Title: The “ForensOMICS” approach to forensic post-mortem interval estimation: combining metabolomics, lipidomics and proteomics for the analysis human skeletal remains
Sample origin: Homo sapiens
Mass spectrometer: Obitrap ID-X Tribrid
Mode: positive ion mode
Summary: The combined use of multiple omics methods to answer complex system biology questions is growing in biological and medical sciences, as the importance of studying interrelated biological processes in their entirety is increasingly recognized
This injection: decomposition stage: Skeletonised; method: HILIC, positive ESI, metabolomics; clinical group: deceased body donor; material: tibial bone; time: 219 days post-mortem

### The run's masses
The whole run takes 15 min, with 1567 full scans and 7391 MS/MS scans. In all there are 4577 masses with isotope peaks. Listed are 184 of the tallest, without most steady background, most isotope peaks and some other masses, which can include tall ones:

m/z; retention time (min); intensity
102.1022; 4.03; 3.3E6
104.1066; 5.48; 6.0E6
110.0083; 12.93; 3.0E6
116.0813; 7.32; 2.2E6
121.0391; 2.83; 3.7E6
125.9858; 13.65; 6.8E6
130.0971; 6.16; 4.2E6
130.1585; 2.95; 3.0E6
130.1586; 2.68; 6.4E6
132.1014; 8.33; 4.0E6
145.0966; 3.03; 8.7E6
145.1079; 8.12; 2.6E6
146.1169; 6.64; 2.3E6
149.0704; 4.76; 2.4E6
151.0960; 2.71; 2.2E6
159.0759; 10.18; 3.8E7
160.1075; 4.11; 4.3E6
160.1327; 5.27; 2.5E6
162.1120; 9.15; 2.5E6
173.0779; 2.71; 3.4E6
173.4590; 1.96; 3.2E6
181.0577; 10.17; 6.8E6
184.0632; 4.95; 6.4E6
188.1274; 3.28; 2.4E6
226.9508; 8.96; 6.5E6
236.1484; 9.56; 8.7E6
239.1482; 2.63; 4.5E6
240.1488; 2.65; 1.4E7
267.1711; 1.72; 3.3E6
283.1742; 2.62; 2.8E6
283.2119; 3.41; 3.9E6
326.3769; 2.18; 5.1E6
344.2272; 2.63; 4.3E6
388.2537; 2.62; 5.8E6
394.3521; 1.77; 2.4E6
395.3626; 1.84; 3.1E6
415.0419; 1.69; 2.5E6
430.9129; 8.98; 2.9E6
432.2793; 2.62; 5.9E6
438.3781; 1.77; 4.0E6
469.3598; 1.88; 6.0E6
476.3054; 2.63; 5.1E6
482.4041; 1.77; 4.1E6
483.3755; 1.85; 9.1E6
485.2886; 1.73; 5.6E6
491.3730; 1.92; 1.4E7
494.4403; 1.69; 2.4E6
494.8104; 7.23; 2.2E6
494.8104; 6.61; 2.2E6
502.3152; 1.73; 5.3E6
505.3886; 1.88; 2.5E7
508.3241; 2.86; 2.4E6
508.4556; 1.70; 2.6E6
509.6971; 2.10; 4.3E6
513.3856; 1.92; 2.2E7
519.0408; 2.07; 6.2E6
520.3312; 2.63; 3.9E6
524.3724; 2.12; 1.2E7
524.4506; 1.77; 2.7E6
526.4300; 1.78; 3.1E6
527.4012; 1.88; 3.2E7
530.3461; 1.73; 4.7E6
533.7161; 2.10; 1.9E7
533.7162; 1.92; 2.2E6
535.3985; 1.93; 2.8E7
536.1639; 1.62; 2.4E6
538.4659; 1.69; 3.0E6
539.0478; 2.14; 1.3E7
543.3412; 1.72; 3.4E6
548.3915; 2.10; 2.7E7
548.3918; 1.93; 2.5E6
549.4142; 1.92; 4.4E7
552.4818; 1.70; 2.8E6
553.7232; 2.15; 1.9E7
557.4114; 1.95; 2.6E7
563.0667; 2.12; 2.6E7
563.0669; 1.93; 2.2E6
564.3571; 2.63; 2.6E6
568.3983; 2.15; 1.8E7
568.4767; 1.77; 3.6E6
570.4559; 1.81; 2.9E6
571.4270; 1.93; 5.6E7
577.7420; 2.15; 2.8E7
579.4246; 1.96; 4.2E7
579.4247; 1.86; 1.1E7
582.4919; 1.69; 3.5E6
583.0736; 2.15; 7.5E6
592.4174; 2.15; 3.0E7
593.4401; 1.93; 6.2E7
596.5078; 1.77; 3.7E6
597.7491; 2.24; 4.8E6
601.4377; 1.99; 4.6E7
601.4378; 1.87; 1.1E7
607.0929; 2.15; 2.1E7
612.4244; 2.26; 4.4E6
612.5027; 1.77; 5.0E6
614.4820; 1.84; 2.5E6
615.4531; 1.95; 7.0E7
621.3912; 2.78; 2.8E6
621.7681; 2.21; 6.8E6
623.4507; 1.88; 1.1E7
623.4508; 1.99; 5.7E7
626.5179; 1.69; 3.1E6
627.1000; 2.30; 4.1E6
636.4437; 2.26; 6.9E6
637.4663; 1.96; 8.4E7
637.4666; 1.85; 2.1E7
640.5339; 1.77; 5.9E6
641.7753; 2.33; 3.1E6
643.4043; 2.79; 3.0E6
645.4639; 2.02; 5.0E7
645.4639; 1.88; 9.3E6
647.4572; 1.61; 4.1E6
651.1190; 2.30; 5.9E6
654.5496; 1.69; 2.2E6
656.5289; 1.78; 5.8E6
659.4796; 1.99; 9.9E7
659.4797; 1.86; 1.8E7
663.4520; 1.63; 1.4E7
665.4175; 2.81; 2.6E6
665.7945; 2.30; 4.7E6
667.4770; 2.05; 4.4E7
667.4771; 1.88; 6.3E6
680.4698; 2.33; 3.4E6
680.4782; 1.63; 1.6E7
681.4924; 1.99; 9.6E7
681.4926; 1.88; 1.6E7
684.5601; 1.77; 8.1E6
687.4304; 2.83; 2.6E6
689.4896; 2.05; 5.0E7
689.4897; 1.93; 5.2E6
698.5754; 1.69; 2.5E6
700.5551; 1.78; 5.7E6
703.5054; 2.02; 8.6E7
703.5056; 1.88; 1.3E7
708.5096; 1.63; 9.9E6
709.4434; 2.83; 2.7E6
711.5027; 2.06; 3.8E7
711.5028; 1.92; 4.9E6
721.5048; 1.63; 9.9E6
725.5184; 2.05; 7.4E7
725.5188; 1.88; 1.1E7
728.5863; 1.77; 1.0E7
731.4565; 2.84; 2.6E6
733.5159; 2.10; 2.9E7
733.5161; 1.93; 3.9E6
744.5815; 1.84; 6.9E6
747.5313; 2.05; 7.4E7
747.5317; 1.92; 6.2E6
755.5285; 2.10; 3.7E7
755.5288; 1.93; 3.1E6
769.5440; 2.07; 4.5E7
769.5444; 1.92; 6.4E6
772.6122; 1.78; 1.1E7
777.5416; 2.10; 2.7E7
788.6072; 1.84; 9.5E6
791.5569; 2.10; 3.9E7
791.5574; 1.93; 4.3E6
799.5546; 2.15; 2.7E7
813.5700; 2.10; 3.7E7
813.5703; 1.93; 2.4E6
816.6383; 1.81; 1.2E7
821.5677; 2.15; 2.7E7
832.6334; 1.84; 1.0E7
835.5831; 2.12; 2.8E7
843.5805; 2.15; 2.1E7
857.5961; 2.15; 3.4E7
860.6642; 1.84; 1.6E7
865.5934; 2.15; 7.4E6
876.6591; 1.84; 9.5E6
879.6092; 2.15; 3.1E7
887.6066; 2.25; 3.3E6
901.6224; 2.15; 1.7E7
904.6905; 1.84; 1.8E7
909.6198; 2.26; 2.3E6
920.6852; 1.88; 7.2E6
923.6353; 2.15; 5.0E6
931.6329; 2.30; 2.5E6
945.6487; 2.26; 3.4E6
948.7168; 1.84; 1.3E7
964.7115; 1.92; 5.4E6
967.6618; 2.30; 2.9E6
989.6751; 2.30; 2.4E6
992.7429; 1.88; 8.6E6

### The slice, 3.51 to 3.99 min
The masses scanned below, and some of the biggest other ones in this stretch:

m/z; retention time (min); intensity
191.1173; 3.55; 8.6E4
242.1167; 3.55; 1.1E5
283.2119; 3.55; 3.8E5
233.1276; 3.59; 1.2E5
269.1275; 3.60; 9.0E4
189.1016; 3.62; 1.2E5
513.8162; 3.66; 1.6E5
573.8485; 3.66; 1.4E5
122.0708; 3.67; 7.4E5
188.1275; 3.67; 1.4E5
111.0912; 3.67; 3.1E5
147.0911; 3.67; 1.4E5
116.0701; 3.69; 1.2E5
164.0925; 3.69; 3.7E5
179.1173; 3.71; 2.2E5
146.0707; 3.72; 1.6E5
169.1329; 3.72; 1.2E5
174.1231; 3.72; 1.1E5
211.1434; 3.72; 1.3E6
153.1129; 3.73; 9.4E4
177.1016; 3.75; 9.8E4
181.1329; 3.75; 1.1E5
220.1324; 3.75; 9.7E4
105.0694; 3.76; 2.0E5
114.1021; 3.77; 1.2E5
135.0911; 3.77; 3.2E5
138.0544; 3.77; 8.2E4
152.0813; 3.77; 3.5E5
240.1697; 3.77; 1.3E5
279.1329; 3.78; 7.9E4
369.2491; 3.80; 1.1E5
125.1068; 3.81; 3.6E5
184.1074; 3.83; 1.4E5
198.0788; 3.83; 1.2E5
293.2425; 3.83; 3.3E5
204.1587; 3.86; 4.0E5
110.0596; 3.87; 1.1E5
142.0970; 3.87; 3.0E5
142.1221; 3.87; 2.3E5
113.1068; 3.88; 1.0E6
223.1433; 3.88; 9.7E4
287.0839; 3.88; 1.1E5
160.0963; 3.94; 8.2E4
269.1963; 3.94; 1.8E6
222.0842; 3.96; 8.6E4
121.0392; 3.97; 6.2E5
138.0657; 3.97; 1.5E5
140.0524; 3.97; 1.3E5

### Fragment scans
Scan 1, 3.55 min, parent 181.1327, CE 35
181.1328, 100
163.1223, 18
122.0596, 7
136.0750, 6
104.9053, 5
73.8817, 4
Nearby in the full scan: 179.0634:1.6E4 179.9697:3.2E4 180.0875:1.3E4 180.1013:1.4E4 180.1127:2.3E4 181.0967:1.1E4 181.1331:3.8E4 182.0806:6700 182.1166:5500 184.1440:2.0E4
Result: C10H17N2O+; most likely C10H16N2O as [M+H]+. No structure assigned.
Assigned peaks:
122.0596 C7H8NO+ loss of C3H9N
136.0750 C8H10NO+ loss of C2H7N
163.1223 C10H15N2+ loss of H2O
181.1328 precursor

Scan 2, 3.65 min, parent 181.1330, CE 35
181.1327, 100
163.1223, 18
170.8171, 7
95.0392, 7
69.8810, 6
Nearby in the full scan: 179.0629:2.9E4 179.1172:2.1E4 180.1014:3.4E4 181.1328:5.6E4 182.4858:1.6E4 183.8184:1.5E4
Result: C10H17N2O+; most likely C10H16N2O as [M+H]+. No structure assigned.

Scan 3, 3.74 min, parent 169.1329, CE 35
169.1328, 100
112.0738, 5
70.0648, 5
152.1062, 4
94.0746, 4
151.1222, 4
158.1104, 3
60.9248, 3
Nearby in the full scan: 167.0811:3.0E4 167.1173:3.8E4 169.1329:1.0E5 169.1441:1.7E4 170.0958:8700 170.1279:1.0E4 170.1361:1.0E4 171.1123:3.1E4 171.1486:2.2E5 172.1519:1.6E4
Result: Ion formula probably C9H17N2O+.

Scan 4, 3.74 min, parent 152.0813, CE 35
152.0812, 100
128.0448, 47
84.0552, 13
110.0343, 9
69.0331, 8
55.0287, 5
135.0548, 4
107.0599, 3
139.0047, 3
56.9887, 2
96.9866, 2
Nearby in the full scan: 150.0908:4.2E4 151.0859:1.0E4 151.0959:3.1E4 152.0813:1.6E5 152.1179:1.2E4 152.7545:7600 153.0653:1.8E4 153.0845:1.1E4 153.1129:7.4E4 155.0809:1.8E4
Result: C7H10N3O+; most likely C7H9N3O as [M+H]+. No structure assigned.

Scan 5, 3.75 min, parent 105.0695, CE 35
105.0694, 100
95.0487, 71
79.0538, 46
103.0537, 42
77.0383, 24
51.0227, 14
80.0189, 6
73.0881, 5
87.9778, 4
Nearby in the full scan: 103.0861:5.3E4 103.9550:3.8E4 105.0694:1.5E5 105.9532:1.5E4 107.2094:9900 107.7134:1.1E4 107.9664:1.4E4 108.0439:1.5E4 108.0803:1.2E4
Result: The ion is C8H9+.

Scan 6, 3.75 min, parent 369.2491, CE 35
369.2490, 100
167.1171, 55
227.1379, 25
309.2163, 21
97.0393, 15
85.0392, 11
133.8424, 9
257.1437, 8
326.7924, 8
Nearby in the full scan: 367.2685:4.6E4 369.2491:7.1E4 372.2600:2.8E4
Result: Candidate ion formulas, none certain: C18H33N4O4+, score 0.08.

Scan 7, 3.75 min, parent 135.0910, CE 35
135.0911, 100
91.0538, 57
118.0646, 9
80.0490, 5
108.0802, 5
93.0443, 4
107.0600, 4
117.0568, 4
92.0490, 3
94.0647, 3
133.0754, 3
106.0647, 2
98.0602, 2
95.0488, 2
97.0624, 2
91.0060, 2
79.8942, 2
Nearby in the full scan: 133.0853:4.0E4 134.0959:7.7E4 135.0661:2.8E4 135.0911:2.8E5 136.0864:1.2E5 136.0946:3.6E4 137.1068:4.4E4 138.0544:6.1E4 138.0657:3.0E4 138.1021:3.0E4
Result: C8H11N2+; most likely C8H10N2 as [M+H]+. No structure assigned. Likely class: Benzene and substituted derivatives.
Assigned peaks:
80.0490 C5H6N+ loss of C3H5N
91.0538 C7H7+ loss of CH4N2
92.0490 C6H6N+ loss of C2H5N
93.0443 C5H5N2+ loss of C3H6
94.0647 C6H8N+ loss of C2H3N
107.0600 C6H7N2+ loss of C2H4
108.0802 C7H10N+ loss of HCN
118.0646 C8H8N+ loss of NH3
135.0911 precursor
Candidates for C8H10N2 [M+H]+, with the chance of each:
Benzeneethanimidamide, N=C(N)Cc1ccccc1: 46%
not listed: 54%

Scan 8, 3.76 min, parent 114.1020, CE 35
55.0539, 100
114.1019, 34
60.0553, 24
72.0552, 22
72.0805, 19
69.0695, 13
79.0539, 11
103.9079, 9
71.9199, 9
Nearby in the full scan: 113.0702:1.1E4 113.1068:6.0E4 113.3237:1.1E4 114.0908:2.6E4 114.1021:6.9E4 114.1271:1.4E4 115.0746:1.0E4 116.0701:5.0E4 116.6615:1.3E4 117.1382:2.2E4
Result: C5H12N3+; most likely C5H11N3 as [M+H]+. No structure assigned. Likely class: Organonitrogen compounds.
Assigned peaks:
55.0539 C4H7+ loss of CH5N3
72.0805 C4H10N+ loss of CH2N2
114.1019 precursor
Candidates for C5H11N3 [M+H]+, with the chance of each:
2-but-3-enylguanidine, C=CCCN=C(N)N: 34%
2-(cyclopropylmethyl)guanidine, NC(N)=NCC1CC1: 5%
not listed: 61%

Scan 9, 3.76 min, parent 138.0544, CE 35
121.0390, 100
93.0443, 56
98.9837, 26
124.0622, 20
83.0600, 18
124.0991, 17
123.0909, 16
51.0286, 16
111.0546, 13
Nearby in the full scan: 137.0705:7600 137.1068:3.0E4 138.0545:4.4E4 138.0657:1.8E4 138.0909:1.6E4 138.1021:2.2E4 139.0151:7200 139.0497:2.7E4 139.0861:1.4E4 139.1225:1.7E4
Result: Ion formula probably C7H8NO2+. Some main peaks are unassigned, so the spectrum may be mixed. The spectrum may be mixed.

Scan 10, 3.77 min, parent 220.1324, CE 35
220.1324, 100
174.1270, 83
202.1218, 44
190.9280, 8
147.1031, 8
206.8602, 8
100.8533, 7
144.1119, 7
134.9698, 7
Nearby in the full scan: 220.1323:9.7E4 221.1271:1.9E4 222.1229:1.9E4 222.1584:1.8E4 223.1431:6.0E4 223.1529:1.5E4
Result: C13H18NO2+; most likely C13H17NO2 as [M+H]+. No structure assigned.
Assigned peaks:
174.1270 C12H16N+ loss of CH2O2
202.1218 C13H16NO+ loss of H2O
220.1324 precursor
Candidates for C13H17NO2 [M+H]+, with the chance of each:
Pethidinic acid, CN1CCC(C(=O)O)(c2ccccc2)CC1: 44%
not listed: 56%

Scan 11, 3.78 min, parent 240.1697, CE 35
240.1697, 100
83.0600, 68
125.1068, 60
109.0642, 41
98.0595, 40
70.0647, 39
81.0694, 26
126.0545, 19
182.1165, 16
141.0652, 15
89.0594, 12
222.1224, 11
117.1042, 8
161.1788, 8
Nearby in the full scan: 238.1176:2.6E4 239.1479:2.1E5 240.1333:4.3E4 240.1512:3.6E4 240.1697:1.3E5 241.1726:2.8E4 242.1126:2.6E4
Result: Ion formula probably C12H22N3O2+.
Assigned peaks:
70.0647 C4H8N+
81.0694 C6H9+
83.0600 C4H7N2+
98.0595 C5H8NO+
109.0642 C7H9O+
125.1068 C7H13N2+
126.0545 C6H8NO2+
141.0652 C6H9N2O2+ loss of C6H13N
182.1165 C10H16NO2+ loss of C2H6N2
240.1697 precursor

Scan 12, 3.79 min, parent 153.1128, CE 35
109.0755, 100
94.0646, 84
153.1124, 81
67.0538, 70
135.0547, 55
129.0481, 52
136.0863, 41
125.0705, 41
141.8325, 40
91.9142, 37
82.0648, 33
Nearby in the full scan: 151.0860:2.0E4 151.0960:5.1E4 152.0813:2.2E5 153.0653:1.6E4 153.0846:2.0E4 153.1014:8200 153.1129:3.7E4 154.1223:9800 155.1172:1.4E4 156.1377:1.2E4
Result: The ion is C7H13N4+.
Assigned peaks:
67.0538 C5H7+ loss of C2H6N4
82.0648 C5H8N+ loss of C2H5N3
94.0646 C6H8N+ loss of CH5N3
109.0755 C6H9N2+ loss of CH4N2
136.0863 C7H10N3+ loss of NH3
153.1124 precursor

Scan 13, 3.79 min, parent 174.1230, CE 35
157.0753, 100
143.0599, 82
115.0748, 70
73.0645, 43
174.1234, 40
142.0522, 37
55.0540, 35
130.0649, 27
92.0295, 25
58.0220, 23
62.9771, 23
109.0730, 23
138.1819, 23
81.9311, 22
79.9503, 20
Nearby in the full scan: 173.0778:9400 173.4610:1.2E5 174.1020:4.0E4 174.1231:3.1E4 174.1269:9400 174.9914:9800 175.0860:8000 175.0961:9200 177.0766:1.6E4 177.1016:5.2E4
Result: Ion formula probably C7H16N3O2+. A better scan would help confirm this. Some main peaks are unassigned, so the spectrum may be mixed. The spectrum may be mixed.

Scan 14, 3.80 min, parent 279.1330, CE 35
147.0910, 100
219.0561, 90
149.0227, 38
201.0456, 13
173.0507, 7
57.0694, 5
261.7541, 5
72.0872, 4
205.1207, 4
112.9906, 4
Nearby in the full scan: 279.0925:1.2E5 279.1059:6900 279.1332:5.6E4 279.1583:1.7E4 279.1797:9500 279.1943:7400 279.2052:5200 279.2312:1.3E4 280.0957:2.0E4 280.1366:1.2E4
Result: Likely alpha-ribazole, Cc1cc2ncn(C3OC(CO)C(O)C3O)c2cc1C (C14H18N2O4, [M+H]+). Likely class: Nucleoside and nucleotide analogues. The spectrum may be mixed.
Assigned peaks:
57.0694 C4H9+
147.0910 C9H11N2+
149.0227 C8H5O3+
Candidates for C14H18N2O4 [M+H]+, with the chance of each:
alpha-ribazole, Cc1cc2ncn(C3OC(CO)C(O)C3O)c2cc1C: 78%
not listed: 22%

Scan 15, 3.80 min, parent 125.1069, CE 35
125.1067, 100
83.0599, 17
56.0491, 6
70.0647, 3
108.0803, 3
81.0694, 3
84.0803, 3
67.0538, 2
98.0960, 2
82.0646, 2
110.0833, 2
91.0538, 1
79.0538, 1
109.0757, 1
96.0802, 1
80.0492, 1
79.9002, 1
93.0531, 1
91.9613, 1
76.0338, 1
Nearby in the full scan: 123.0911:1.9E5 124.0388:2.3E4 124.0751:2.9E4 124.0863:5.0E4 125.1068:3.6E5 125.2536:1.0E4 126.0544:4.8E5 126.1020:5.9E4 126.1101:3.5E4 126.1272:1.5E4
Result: The ion is C7H13N2+.
Assigned peaks:
56.0491 C3H6N+ loss of C4H7N
67.0538 C5H7+ loss of C2H6N2
70.0647 C4H8N+ loss of C3H5N
79.0538 C6H7+ loss of CH6N2
80.0492 C5H6N+ loss of C2H7N
81.0694 C6H9+ loss of CH4N2
82.0646 C5H8N+ loss of C2H5N
83.0599 C4H7N2+ loss of C3H6
84.0803 C5H10N+ loss of C2H3N
96.0802 C6H10N+ loss of CH3N
98.0960 C6H12N+ loss of HCN
108.0803 C7H10N+ loss of NH3
109.0757 C6H9N2+ loss of CH4
125.1067 precursor

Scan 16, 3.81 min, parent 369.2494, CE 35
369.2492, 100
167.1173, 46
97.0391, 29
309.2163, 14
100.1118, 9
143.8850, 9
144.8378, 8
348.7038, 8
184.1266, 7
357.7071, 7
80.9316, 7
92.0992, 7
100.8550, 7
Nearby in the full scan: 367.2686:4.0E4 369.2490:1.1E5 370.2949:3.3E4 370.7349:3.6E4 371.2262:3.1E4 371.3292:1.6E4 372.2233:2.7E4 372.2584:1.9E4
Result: Not annotated.

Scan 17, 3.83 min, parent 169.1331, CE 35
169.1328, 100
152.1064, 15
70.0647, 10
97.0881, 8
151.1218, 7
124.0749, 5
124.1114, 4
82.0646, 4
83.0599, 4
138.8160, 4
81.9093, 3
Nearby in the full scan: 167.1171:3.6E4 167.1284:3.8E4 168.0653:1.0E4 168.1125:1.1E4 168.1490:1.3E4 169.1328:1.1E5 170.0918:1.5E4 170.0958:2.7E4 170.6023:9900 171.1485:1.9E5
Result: The ion is C9H17N2O+.
Assigned peaks:
70.0647 C4H8N+ loss of C5H9NO
82.0646 C5H8N+ loss of C4H9NO
83.0599 C4H7N2+ loss of C5H10O
124.0749 C7H10NO+ loss of C2H7N
124.1114 C8H14N+ loss of CH3NO
151.1218 C9H15N2+ loss of H2O
152.1064 C9H14NO+ loss of NH3
169.1328 precursor

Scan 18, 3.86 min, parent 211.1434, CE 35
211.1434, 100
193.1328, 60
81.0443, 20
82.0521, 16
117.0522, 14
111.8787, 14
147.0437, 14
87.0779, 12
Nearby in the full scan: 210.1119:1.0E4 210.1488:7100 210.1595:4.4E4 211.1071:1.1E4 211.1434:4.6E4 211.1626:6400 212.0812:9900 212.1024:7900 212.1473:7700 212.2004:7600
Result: The ion is C11H19N2O2+.
Assigned peaks:
81.0443 C4H5N2+
193.1328 C11H17N2O+ loss of H2O
211.1434 precursor

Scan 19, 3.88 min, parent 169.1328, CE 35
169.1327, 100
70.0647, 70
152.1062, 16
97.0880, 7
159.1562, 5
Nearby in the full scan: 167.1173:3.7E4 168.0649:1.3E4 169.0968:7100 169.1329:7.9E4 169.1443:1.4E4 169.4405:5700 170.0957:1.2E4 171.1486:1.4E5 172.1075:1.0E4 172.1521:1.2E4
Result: The ion is C9H17N2O+.
Assigned peaks:
70.0647 C4H8N+ loss of C5H9NO
152.1062 C9H14NO+ loss of NH3
169.1327 precursor

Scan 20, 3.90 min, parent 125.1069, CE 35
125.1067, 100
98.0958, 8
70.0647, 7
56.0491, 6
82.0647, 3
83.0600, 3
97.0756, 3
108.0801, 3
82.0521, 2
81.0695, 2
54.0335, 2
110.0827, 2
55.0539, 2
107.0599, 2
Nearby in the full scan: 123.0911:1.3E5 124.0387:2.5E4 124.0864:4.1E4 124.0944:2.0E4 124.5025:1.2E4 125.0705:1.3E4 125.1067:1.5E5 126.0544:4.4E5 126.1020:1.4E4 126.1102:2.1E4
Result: The ion is C7H13N2+.
Assigned peaks:
54.0335 C3H4N+ loss of C4H9N
55.0539 C4H7+ loss of C3H6N2
56.0491 C3H6N+ loss of C4H7N
70.0647 C4H8N+ loss of C3H5N
81.0695 C6H9+ loss of CH4N2
82.0647 C5H8N+ loss of C2H5N
83.0600 C4H7N2+ loss of C3H6
97.0756 C5H9N2+ loss of C2H4
98.0958 C6H12N+ loss of HCN
108.0801 C7H10N+ loss of NH3
125.1067 precursor

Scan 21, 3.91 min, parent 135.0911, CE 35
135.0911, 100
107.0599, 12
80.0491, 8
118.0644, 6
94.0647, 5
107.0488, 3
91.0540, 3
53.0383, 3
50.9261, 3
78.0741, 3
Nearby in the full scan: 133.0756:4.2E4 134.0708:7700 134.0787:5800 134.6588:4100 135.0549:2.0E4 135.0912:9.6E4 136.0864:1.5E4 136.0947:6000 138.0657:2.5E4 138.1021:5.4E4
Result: The ion is C8H11N2+.
Assigned peaks:
53.0383 C4H5+ loss of C4H6N2
80.0491 C5H6N+ loss of C3H5N
91.0540 C7H7+ loss of CH4N2
94.0647 C6H8N+ loss of C2H3N
107.0599 C6H7N2+ loss of C2H4
118.0644 C8H8N+ loss of NH3
135.0911 precursor

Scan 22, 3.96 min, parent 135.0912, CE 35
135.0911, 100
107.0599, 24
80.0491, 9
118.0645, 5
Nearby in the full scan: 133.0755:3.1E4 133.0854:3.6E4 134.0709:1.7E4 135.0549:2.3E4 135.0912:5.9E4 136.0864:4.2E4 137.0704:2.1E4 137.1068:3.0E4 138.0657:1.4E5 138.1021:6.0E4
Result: C8H11N2+; most likely C8H10N2 as [M+H]+. No structure assigned.
Assigned peaks:
80.0491 C5H6N+ loss of C3H5N
107.0599 C6H7N2+ loss of C2H4
118.0645 C8H8N+ loss of NH3
135.0911 precursor

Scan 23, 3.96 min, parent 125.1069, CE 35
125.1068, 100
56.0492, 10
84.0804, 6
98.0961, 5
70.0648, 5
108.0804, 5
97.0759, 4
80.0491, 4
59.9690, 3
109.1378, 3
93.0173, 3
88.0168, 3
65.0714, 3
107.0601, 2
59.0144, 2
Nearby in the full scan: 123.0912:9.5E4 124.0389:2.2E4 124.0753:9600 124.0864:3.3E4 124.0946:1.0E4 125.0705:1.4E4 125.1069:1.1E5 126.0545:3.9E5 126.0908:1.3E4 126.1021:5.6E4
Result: The ion is C7H13N2+.
Assigned peaks:
56.0492 C3H6N+ loss of C4H7N
70.0648 C4H8N+ loss of C3H5N
80.0491 C5H6N+ loss of C2H7N
84.0804 C5H10N+ loss of C2H3N
97.0759 C5H9N2+ loss of C2H4
98.0961 C6H12N+ loss of HCN
108.0804 C7H10N+ loss of NH3
125.1068 precursor

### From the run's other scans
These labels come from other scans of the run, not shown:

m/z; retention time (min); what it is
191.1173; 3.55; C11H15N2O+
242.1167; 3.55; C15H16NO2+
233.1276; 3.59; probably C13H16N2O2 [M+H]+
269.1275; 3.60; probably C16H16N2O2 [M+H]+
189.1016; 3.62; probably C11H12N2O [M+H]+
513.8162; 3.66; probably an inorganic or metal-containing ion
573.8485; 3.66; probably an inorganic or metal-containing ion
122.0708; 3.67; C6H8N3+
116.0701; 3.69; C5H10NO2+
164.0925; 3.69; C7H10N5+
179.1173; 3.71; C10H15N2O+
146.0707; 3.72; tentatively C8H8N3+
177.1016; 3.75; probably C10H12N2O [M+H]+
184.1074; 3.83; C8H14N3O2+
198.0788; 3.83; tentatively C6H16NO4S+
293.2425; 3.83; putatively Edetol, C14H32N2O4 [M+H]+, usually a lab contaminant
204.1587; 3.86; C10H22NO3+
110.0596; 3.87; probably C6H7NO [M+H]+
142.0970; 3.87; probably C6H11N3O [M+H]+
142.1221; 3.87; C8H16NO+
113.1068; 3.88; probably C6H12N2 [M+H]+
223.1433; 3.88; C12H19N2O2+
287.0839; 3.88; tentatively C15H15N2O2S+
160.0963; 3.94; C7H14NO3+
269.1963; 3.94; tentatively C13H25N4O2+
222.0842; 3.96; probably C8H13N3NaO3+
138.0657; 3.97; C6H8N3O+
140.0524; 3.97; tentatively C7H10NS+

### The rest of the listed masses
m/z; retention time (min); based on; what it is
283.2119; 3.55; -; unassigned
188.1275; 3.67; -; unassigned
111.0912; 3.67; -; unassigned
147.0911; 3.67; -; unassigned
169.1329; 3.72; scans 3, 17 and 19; tentatively C9H17N2O+
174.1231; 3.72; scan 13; tentatively C7H16N3O2+ (the spectrum may be mixed)
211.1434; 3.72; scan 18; C11H19N2O2+
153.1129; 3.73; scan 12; C7H13N4+
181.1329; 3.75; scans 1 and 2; probably C10H16N2O [M+H]+
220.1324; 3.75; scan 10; probably C13H17NO2 [M+H]+
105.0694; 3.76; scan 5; probably C8H9+
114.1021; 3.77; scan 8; probably C5H11N3 [M+H]+
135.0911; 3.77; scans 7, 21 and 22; probably C8H10N2 [M+H]+
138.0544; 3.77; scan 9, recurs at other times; tentatively C7H8NO2+ (the spectrum may be mixed) (perhaps background, or a peak's tail)
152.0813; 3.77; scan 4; probably C7H9N3O [M+H]+
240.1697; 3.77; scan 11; tentatively C12H22N3O2+
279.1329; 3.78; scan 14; likely alpha-ribazole, C14H18N2O4 [M+H]+ (the spectrum may be mixed)
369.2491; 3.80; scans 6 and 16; unassigned
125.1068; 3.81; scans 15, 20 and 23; C7H13N2+
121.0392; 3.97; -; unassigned